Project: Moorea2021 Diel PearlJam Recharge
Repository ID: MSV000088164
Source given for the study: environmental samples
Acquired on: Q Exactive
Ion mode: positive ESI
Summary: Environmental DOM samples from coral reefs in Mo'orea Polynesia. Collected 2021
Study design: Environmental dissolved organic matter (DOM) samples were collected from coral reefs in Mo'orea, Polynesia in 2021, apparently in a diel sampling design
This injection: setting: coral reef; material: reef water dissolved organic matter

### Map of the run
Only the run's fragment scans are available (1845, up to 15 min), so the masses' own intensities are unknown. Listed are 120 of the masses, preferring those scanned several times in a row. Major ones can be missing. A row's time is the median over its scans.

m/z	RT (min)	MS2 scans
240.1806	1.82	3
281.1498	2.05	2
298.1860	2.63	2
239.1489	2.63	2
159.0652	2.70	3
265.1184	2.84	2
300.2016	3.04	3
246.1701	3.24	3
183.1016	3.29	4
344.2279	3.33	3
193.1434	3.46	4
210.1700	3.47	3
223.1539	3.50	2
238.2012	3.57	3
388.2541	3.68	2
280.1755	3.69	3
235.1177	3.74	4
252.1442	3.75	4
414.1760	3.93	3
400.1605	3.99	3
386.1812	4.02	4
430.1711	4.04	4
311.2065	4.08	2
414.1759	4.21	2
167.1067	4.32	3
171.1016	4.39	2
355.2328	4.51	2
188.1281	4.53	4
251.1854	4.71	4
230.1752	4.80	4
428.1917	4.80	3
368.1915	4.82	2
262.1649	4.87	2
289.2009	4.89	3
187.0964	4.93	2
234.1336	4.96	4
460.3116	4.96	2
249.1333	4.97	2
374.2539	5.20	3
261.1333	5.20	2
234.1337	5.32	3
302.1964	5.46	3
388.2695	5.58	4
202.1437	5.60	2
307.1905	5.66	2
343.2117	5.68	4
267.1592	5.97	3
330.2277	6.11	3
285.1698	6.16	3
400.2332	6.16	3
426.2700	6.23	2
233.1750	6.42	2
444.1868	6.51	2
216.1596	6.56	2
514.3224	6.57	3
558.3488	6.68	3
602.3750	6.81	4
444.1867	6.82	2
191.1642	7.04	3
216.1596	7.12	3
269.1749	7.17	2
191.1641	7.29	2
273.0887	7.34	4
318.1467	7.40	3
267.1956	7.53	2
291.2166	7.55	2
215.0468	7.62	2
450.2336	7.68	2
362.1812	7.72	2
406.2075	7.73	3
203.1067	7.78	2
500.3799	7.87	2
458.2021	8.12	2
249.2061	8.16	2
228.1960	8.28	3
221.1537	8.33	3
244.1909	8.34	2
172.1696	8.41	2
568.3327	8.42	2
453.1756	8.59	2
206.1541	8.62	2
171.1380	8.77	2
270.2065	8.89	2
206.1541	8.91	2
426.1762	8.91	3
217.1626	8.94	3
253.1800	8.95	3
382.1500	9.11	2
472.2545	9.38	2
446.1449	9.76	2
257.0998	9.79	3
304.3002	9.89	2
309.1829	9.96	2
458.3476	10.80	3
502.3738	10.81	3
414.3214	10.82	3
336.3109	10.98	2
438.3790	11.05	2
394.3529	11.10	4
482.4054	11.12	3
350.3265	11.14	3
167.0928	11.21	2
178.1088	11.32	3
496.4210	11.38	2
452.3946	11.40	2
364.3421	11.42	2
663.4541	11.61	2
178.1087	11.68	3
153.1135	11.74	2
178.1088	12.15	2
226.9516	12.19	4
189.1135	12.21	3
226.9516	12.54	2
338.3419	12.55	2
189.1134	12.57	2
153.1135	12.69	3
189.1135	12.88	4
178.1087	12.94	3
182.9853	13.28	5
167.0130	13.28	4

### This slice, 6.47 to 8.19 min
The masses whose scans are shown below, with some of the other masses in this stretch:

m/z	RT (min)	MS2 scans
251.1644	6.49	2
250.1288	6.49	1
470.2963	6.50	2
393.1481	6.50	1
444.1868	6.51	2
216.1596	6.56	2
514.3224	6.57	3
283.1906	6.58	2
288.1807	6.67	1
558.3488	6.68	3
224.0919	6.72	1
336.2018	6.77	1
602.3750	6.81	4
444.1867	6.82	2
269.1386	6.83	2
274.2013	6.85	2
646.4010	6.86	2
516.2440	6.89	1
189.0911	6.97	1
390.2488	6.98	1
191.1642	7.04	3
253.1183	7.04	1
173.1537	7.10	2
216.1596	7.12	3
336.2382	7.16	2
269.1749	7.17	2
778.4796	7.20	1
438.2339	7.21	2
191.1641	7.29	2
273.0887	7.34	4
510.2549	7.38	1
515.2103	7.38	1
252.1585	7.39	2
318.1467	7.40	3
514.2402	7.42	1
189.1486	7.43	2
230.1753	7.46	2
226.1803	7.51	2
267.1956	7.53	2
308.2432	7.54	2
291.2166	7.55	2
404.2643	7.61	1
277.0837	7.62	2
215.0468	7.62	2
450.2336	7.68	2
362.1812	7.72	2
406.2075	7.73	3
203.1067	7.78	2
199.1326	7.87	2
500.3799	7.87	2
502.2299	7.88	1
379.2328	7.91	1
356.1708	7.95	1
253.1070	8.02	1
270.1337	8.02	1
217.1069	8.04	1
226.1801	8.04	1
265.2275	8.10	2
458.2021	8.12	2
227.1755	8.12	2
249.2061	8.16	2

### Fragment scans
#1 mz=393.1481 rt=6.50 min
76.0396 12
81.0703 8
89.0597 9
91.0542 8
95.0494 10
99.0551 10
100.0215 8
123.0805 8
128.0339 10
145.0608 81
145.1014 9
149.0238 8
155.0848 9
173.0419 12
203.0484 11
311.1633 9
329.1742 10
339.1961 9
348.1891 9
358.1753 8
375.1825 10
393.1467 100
Fragments with one fitting formula: 145.1014 C11H13+, 145.0608 C5H9N2O3+, 128.0339 C5H6NO3+, 123.0805 C8H11O+, 99.0551 C4H7N2O+, 95.0494 C6H7O+, 91.0542 C7H7+, 89.0597 C4H9O2+, 81.0703 C6H9+, 76.0396 C2H6NO2+. Ranked ion formulas (unconfirmed): C19H25N2O5S+, score 0.38. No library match.

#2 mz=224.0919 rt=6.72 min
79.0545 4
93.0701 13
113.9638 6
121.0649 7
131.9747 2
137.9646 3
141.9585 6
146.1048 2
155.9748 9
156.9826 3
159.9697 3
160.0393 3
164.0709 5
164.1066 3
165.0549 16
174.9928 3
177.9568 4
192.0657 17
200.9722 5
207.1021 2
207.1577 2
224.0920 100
The ion is C11H14NO4+. Estimated probability 0.97.
Peak formulas, by exact mass:
224.0920: C11H14NO4+ precursor
192.0657: C10H10NO3+ (CH4O lost)
165.0549: C9H9O3+ (C2H5NO lost)
164.0709: C9H10NO2+ (C2H4O2 lost)
160.0393: C9H6NO2+
121.0649: C8H9O+
93.0701: C7H9+
79.0545: C6H7+

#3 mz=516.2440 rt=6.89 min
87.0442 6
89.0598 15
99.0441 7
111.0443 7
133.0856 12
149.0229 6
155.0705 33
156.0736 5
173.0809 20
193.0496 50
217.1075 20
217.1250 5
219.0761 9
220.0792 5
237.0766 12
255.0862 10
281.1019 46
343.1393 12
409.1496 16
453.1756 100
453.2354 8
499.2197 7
C24H38NO11+; most likely C24H34O11 as [M+NH4]+. No structure assigned. Estimated probability 0.77.
Peak formulas, by exact mass:
499.2197: C24H35O11+ (NH3 lost)
453.1756: C22H29O10+
343.1393: C16H23O8+
281.1019: C14H17O6+
255.0862: C12H15O6+
237.0766: C12H13O5+
217.1075: C10H17O5+
193.0496: C10H9O4+
173.0809: C8H13O4+
155.0705: C8H11O3+
149.0229: C8H5O3+
133.0856: C6H13O3+
111.0443: C6H7O2+
99.0441: C5H7O2+
89.0598: C4H9O2+
87.0442: C4H7O2+

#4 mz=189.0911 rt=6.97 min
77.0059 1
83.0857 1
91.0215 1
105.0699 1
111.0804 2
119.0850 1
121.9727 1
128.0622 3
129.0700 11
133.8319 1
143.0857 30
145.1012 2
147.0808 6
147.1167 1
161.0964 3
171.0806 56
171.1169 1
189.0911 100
C12H13O2+; most likely C12H12O2 as [M+H]+. No structure assigned. Estimated probability 0.76.
Peak formulas, by exact mass:
189.0911: C12H13O2+ precursor
171.0806: C12H11O+ (H2O lost)
161.0964: C11H13O+ (CO lost)
147.0808: C10H11O+ (C2H2O lost)
143.0857: C11H11+ (CH2O2 lost)
129.0700: C10H9+ (C2H4O2 lost)

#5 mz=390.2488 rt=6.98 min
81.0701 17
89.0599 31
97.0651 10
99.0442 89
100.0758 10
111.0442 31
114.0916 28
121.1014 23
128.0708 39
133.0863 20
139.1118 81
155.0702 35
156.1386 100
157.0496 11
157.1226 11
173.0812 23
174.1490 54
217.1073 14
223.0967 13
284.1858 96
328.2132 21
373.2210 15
The ion is C19H36NO7+. Estimated probability 0.99. Likely class: Fatty Acyls.
Peak formulas, by exact mass:
328.2132: C17H30NO5+ (C2H6O2 lost)
284.1858: C15H26NO4+
217.1073: C10H17O5+
174.1490: C9H20NO2+
173.0812: C8H13O4+
157.1226: C9H17O2+
157.0496: C7H9O4+
156.1386: C9H18NO+
155.0702: C8H11O3+
139.1118: C9H15O+
133.0863: C6H13O3+
128.0708: C6H10NO2+
121.1014: C9H13+
114.0916: C6H12NO+
111.0442: C6H7O2+
100.0758: C5H10NO+
99.0442: C5H7O2+
97.0651: C6H9O+
89.0599: C4H9O2+
81.0701: C6H9+

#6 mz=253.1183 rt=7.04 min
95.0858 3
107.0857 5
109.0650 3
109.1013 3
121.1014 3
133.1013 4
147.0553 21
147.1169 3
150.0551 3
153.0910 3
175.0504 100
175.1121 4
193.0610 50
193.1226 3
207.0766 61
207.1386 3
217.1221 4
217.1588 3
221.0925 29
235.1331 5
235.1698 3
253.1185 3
C12H17N2O4+; most likely C12H16N2O4 as [M+H]+. No structure assigned. Estimated probability 1.00.
Peak formulas, by exact mass:
253.1185: C12H17N2O4+ precursor
221.0925: C11H13N2O3+ (CH4O lost)
207.0766: C10H11N2O3+ (C2H6O lost)
193.0610: C9H9N2O3+ (C3H8O lost)
175.0504: C9H7N2O2+
147.0553: C8H7N2O+
133.1013: C10H13+
107.0857: C8H11+

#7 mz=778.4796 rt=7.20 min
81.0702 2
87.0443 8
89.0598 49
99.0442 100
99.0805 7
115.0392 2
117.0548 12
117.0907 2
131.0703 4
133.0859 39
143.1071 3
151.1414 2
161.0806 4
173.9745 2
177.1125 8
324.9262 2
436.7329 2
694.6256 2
C35H72NO17+; most likely C35H68O17 as [M+NH4]+. No structure assigned. Estimated probability 0.98.
Peak formulas, by exact mass:
177.1125: C8H17O4+
161.0806: C7H13O4+
133.0859: C6H13O3+
117.0548: C5H9O3+
99.0805: C6H11O+
99.0442: C5H7O2+
89.0598: C4H9O2+
87.0443: C4H7O2+
Structure candidates for C35H68O17 [M+NH4]+, most likely first:
C#CCOCCOCCOCCOCCOCCOCCOCCOCCOCCOCCOCCOCCOCCOCCOCCOCCO 0.16
something else 0.84

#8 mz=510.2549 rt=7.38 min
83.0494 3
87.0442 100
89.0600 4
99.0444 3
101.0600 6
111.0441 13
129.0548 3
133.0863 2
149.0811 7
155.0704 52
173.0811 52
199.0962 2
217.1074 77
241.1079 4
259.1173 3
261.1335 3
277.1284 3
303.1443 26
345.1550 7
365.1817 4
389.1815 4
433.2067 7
C22H40NO12+; most likely C22H36O12 as [M+NH4]+. No structure assigned. Estimated probability 0.83. Likely class: Carboxylic acids and derivatives.
Peak formulas, by exact mass:
433.2067: C20H33O10+ (C2H7NO2 lost)
389.1815: C18H29O9+
365.1817: C16H29O9+
345.1550: C16H25O8+
303.1443: C14H23O7+
241.1079: C12H17O5+
217.1074: C10H17O5+
173.0811: C8H13O4+
155.0704: C8H11O3+
149.0811: C6H13O4+
111.0441: C6H7O2+
101.0600: C5H9O2+
89.0600: C4H9O2+
87.0442: C4H7O2+

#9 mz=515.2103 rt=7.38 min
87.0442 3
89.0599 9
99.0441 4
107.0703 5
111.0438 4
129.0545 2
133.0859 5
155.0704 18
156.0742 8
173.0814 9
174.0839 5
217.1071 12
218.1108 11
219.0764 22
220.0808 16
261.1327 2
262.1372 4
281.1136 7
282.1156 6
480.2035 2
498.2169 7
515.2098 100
Elutes with scan 8, and together they fit one molecule, C22H36O12, as [M+NH4]+ there and [M+Na]+ here. That would make the ion C22H36NaO12+.

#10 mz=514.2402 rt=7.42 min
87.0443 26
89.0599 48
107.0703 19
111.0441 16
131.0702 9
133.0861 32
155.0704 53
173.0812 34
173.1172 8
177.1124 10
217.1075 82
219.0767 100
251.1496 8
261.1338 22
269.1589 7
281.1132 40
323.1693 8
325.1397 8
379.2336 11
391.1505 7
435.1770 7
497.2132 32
Tentative composition C23H36N3O10+. Estimated probability 0.53.
Peak formulas, by exact mass:
497.2132: C23H33N2O10+ (NH3 lost)
435.1770: C21H27N2O8+
325.1397: C15H21N2O6+
281.1132: C13H17N2O5+
269.1589: C11H25O7+
261.1338: C12H21O6+
251.1496: C11H23O6+
219.0767: C11H11N2O3+
217.1075: C10H17O5+
177.1124: C8H17O4+
173.1172: C9H17O3+
173.0812: C8H13O4+
155.0704: C8H11O3+
133.0861: C6H13O3+
131.0702: C6H11O3+
111.0441: C6H7O2+
107.0703: C4H11O3+
89.0599: C4H9O2+
87.0443: C4H7O2+

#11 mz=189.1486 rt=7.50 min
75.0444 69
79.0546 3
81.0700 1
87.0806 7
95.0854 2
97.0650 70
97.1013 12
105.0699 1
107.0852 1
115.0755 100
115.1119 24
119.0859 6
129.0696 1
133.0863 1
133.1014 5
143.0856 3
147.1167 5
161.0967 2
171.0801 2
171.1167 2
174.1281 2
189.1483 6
C10H21O3+; most likely C10H20O3 as [M+H]+. No structure assigned. Estimated probability 0.95.
Peak formulas, by exact mass:
189.1483: C10H21O3+ precursor
119.0859: C9H11+
115.1119: C7H15O+ (C3H6O2 lost)
115.0755: C6H11O2+ (C4H10O lost)
97.1013: C7H13+ (C3H8O3 lost)
97.0650: C6H9O+
87.0806: C5H11O+
75.0444: C3H7O2+

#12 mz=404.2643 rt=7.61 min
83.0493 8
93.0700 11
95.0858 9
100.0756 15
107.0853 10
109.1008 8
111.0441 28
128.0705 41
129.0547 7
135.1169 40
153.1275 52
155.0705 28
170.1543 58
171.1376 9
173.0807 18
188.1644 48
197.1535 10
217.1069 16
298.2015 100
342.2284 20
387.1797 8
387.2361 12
The ion is C20H38NO7+. Estimated probability 0.99.
Peak formulas, by exact mass:
342.2284: C18H32NO5+ (C2H6O2 lost)
298.2015: C16H28NO4+
217.1069: C10H17O5+
197.1535: C12H21O2+
188.1644: C10H22NO2+
173.0807: C8H13O4+
171.1376: C10H19O2+
170.1543: C10H20NO+
155.0705: C8H11O3+
153.1275: C10H17O+
135.1169: C10H15+
129.0547: C6H9O3+
128.0705: C6H10NO2+
111.0441: C6H7O2+
109.1008: C8H13+
107.0853: C8H11+
100.0756: C5H10NO+
95.0858: C7H11+
93.0700: C7H9+
83.0493: C5H7O+

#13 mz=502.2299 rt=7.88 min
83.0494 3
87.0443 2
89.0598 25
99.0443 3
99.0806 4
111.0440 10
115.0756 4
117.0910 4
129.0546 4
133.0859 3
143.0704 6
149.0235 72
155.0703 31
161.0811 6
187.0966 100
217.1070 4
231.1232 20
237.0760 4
C23H36NO11+; most likely C23H32O11 as [M+NH4]+. No structure assigned. Estimated probability 0.88.
Peak formulas, by exact mass:
231.1232: C11H19O5+
217.1070: C10H17O5+
187.0966: C9H15O4+
161.0811: C7H13O4+
155.0703: C8H11O3+
149.0235: C8H5O3+
143.0704: C7H11O3+
115.0756: C6H11O2+
111.0440: C6H7O2+
99.0806: C6H11O+
89.0598: C4H9O2+

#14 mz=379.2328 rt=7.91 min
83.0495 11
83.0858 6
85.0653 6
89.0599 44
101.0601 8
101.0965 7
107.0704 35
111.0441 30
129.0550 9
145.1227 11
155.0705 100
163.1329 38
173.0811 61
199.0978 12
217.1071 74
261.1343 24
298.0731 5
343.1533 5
C18H35O8+; most likely C18H34O8 as [M+H]+. No structure assigned. Estimated probability 1.00.
Peak formulas, by exact mass:
261.1343: C12H21O6+
217.1071: C10H17O5+
173.0811: C8H13O4+
163.1329: C8H19O3+
155.0705: C8H11O3+
145.1227: C8H17O2+
129.0550: C6H9O3+
111.0441: C6H7O2+
107.0704: C4H11O3+
101.0965: C6H13O+
101.0601: C5H9O2+
89.0599: C4H9O2+
85.0653: C5H9O+
83.0858: C6H11+
83.0495: C5H7O+
Structure candidates for C18H34O8 [M+H]+, most likely first:
CCCCOCCOCCOC(=O)CCCCC(=O)OCCOCCO (in silico) 0.17
CCCCOCCOCCOCCOCCOC(=O)CCCCC(=O)O 0.04
something else 0.79

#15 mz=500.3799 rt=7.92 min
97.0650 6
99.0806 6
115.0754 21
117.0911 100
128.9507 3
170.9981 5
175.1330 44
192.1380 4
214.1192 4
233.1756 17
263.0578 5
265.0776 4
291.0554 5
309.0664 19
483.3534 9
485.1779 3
Likely PPG (8), CC(O)COC(C)COC(C)COC(C)COC(C)COC(C)COC(C)COC(C)CO or a close isomer (C24H50O9, [M+NH4]+). Estimated probability 0.81. Likely class: Organooxygen compounds.
Peak formulas, by exact mass:
483.3534: C24H51O9+ (NH3 lost)
233.1756: C12H25O4+
175.1330: C9H19O3+
117.0911: C6H13O2+
115.0754: C6H11O2+
99.0806: C6H11O+
97.0650: C6H9O+
Structure candidates for C24H50O9 [M+NH4]+, most likely first:
PPG (8), CC(O)COC(C)COC(C)COC(C)COC(C)COC(C)COC(C)COC(C)CO 0.38
something else 0.62

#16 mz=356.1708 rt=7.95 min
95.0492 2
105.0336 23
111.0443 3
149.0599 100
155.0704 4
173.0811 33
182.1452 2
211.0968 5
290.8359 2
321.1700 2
[M+NH4]+ of C17H22O7; best candidate, uncertain: 6-[2-(2-benzoyloxyethoxy)ethoxy]-6-oxohexanoic acid, O=C(O)CCCCC(=O)OCCOCCOC(=O)c1ccccc1. Estimated probability 0.55.
Peak formulas, by exact mass:
211.0968: C11H15O4+
173.0811: C8H13O4+
155.0704: C8H11O3+
149.0599: C9H9O2+
105.0336: C7H5O+
Structure candidates for C17H22O7 [M+NH4]+, most likely first:
6-[2-(2-benzoyloxyethoxy)ethoxy]-6-oxohexanoic acid, O=C(O)CCCCC(=O)OCCOCCOC(=O)c1ccccc1 0.55
something else 0.45

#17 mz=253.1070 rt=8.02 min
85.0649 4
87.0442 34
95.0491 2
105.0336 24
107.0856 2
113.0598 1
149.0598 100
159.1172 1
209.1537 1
C13H17O5+; most likely C13H16O5 as [M+H]+. No structure assigned. Estimated probability 0.99. Likely class: Benzene and substituted derivatives.
Peak formulas, by exact mass:
149.0598: C9H9O2+
105.0336: C7H5O+
87.0442: C4H7O2+
85.0649: C5H9O+
Structure candidates for C13H16O5 [M+H]+, most likely first:
2-(2-acetyloxyethoxy)ethyl benzoate, CC(=O)OCCOCCOC(=O)c1ccccc1 (in silico) 0.17
2-hydroxyethyl 2-(2-phenyl-1,3-dioxolan-2-yl)acetate, O=C(CC1(c2ccccc2)OCCO1)OCCO 0.05
something else 0.78

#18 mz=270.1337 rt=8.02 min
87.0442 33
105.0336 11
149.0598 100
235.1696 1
Appears at about the same time as scan 17, and the two masses fit one molecule, C13H16O5, as [M+H]+ there and [M+NH4]+ here. That would make the ion C13H20NO5+.
Peak formulas, by exact mass:
149.0598: C9H9O2+
105.0336: C7H5O+
87.0442: C4H7O2+

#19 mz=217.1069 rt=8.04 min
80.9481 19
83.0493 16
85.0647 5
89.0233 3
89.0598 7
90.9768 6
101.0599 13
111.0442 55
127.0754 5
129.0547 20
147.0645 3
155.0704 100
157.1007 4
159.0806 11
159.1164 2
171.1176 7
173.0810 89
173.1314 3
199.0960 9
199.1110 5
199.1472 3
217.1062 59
[M+H]+ of C10H16O5; a weak lead is Lactone G (AA-DEG), O=C1CCCCC(=O)OCCOCCO1 or something close to it. Estimated probability 0.61.
Peak formulas, by exact mass:
217.1062: C10H17O5+ precursor
199.0960: C10H15O4+ (H2O lost)
173.0810: C8H13O4+ (C2H4O lost)
155.0704: C8H11O3+ (C2H6O2 lost)
129.0547: C6H9O3+ (C4H8O2 lost)
127.0754: C7H11O2+ (C3H6O3 lost)
111.0442: C6H7O2+
101.0599: C5H9O2+
89.0598: C4H9O2+
85.0647: C5H9O+
83.0493: C5H7O+
Structure candidates for C10H16O5 [M+H]+, most likely first:
Lactone G (AA-DEG), O=C1CCCCC(=O)OCCOCCO1 0.42
something else 0.58

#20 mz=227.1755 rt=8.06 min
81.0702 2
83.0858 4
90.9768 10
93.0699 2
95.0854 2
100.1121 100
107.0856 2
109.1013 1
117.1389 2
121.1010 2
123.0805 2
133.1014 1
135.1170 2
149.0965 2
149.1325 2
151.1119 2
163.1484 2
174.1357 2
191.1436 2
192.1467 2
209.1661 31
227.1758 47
[M+H]+ of C12H22N2O2; best candidate, uncertain: 1,8-diazacyclotetradecane-2,7-dione, O=C1CCCCC(=O)NCCCCCCN1. Estimated probability 0.64.
Peak formulas, by exact mass:
227.1758: C12H23N2O2+ precursor
100.1121: C6H14N+
83.0858: C6H11+
Structure candidates for C12H22N2O2 [M+H]+, most likely first:
1,8-diazacyclotetradecane-2,7-dione, O=C1CCCCC(=O)NCCCCCCN1 0.64
something else 0.36

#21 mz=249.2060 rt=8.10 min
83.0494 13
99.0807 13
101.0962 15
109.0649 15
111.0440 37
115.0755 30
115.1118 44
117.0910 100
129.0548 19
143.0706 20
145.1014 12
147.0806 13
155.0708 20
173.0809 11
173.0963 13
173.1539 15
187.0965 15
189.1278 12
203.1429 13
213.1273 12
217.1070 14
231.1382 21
C13H29O4+; most likely C13H28O4 as [M+H]+. No structure assigned. Estimated probability 0.88.
Peak formulas, by exact mass:
173.1539: C10H21O2+ (C3H8O2 lost)
117.0910: C6H13O2+
115.1118: C7H15O+
115.0755: C6H11O2+
109.0649: C7H9O+
101.0962: C6H13O+
99.0807: C6H11O+
83.0494: C5H7O+

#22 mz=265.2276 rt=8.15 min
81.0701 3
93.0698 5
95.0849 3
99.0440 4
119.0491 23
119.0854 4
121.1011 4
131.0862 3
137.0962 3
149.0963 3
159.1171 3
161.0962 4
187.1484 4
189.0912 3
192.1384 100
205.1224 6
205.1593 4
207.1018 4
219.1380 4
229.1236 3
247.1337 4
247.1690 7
Tentative composition C16H29N2O+. The call may need more than this one scan. Estimated probability 0.70.
Peak formulas, by exact mass:
192.1384: C12H18NO+ (C4H11N lost)
187.1484: C14H19+
119.0854: C9H11+
119.0491: C8H7O+
93.0698: C7H9+

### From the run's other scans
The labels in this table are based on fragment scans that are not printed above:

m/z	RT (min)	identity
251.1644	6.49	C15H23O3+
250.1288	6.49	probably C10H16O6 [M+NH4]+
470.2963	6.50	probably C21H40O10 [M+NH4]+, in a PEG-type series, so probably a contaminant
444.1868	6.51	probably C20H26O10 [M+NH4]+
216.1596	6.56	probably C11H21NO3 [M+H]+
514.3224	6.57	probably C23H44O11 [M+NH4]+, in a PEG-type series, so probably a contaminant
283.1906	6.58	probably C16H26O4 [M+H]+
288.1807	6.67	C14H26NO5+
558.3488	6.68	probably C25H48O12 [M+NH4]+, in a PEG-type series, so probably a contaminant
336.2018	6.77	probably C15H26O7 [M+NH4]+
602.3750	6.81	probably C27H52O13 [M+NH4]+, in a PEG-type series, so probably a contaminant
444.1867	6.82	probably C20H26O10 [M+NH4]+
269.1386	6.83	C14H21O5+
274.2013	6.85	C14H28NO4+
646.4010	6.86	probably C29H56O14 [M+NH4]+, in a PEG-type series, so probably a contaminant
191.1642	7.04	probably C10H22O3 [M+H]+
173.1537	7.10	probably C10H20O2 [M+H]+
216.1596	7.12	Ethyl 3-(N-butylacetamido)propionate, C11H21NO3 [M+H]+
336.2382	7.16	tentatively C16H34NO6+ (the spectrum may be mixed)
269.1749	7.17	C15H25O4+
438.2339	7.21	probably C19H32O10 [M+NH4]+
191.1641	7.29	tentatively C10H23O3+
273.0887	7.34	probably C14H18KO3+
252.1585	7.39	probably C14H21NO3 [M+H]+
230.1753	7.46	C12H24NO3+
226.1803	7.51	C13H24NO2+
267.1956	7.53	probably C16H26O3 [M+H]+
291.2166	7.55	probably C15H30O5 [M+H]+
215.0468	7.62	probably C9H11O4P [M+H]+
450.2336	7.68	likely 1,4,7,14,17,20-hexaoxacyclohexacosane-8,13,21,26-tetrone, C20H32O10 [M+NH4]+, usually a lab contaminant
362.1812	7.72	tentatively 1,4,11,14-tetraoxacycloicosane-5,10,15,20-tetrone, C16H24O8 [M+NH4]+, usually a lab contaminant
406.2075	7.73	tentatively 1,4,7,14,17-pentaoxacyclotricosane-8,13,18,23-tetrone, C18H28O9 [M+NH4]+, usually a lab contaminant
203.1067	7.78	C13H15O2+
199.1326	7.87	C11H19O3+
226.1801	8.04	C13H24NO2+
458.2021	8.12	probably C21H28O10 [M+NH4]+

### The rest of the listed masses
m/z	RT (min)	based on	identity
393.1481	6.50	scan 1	unknown
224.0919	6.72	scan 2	C11H14NO4+
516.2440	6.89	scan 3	probably C24H34O11 [M+NH4]+
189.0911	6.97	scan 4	probably C12H12O2 [M+H]+
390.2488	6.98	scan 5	C19H36NO7+
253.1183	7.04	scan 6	probably C12H16N2O4 [M+H]+
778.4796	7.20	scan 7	probably C35H68O17 [M+NH4]+, in a PEG-type series, so probably a contaminant
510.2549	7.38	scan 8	probably C22H36O12 [M+NH4]+
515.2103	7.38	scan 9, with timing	probably [M+Na]+ of the molecule that gives 510.2549 (C22H36O12)
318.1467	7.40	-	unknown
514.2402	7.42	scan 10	tentatively C23H36N3O10+
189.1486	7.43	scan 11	probably C10H20O3 [M+H]+
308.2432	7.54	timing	probably [M+NH4]+ of the molecule that gives 291.2166 (C15H30O5)
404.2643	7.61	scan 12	C20H38NO7+
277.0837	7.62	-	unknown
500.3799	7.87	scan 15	likely PPG (8) or an isomer, C24H50O9 [M+NH4]+, usually a lab contaminant
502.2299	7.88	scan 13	probably C23H32O11 [M+NH4]+
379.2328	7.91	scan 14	probably C18H34O8 [M+H]+
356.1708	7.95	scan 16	tentatively 6-[2-(2-benzoyloxyethoxy)ethoxy]-6-oxohexanoic acid, C17H22O7 [M+NH4]+
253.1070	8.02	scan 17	probably C13H16O5 [M+H]+
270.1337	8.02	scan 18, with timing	probably [M+NH4]+ of the molecule that gives 253.1070 (C13H16O5)
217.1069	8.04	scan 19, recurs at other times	tentatively Lactone G (AA-DEG) or an isomer, C10H16O5 [M+H]+, usually a lab contaminant (perhaps background, or a peak's tail)
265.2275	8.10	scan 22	tentatively C16H29N2O+
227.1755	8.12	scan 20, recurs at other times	tentatively 1,8-diazacyclotetradecane-2,7-dione, C12H22N2O2 [M+H]+, usually a lab contaminant (perhaps background, or a peak's tail)
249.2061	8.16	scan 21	probably C13H28O4 [M+H]+

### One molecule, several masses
- At 7.38 min, 2 masses probably come from one molecule, C22H36O12: 510.2549 [M+NH4]+ and 515.2103 [M+Na]+.
- At 7.55 min, 2 masses probably come from one molecule, C15H30O5: 291.2166 [M+H]+ and 308.2432 [M+NH4]+.
- At 8.02 min, 2 masses probably come from one molecule, C13H16O5: 253.1070 [M+H]+ and 270.1337 [M+NH4]+.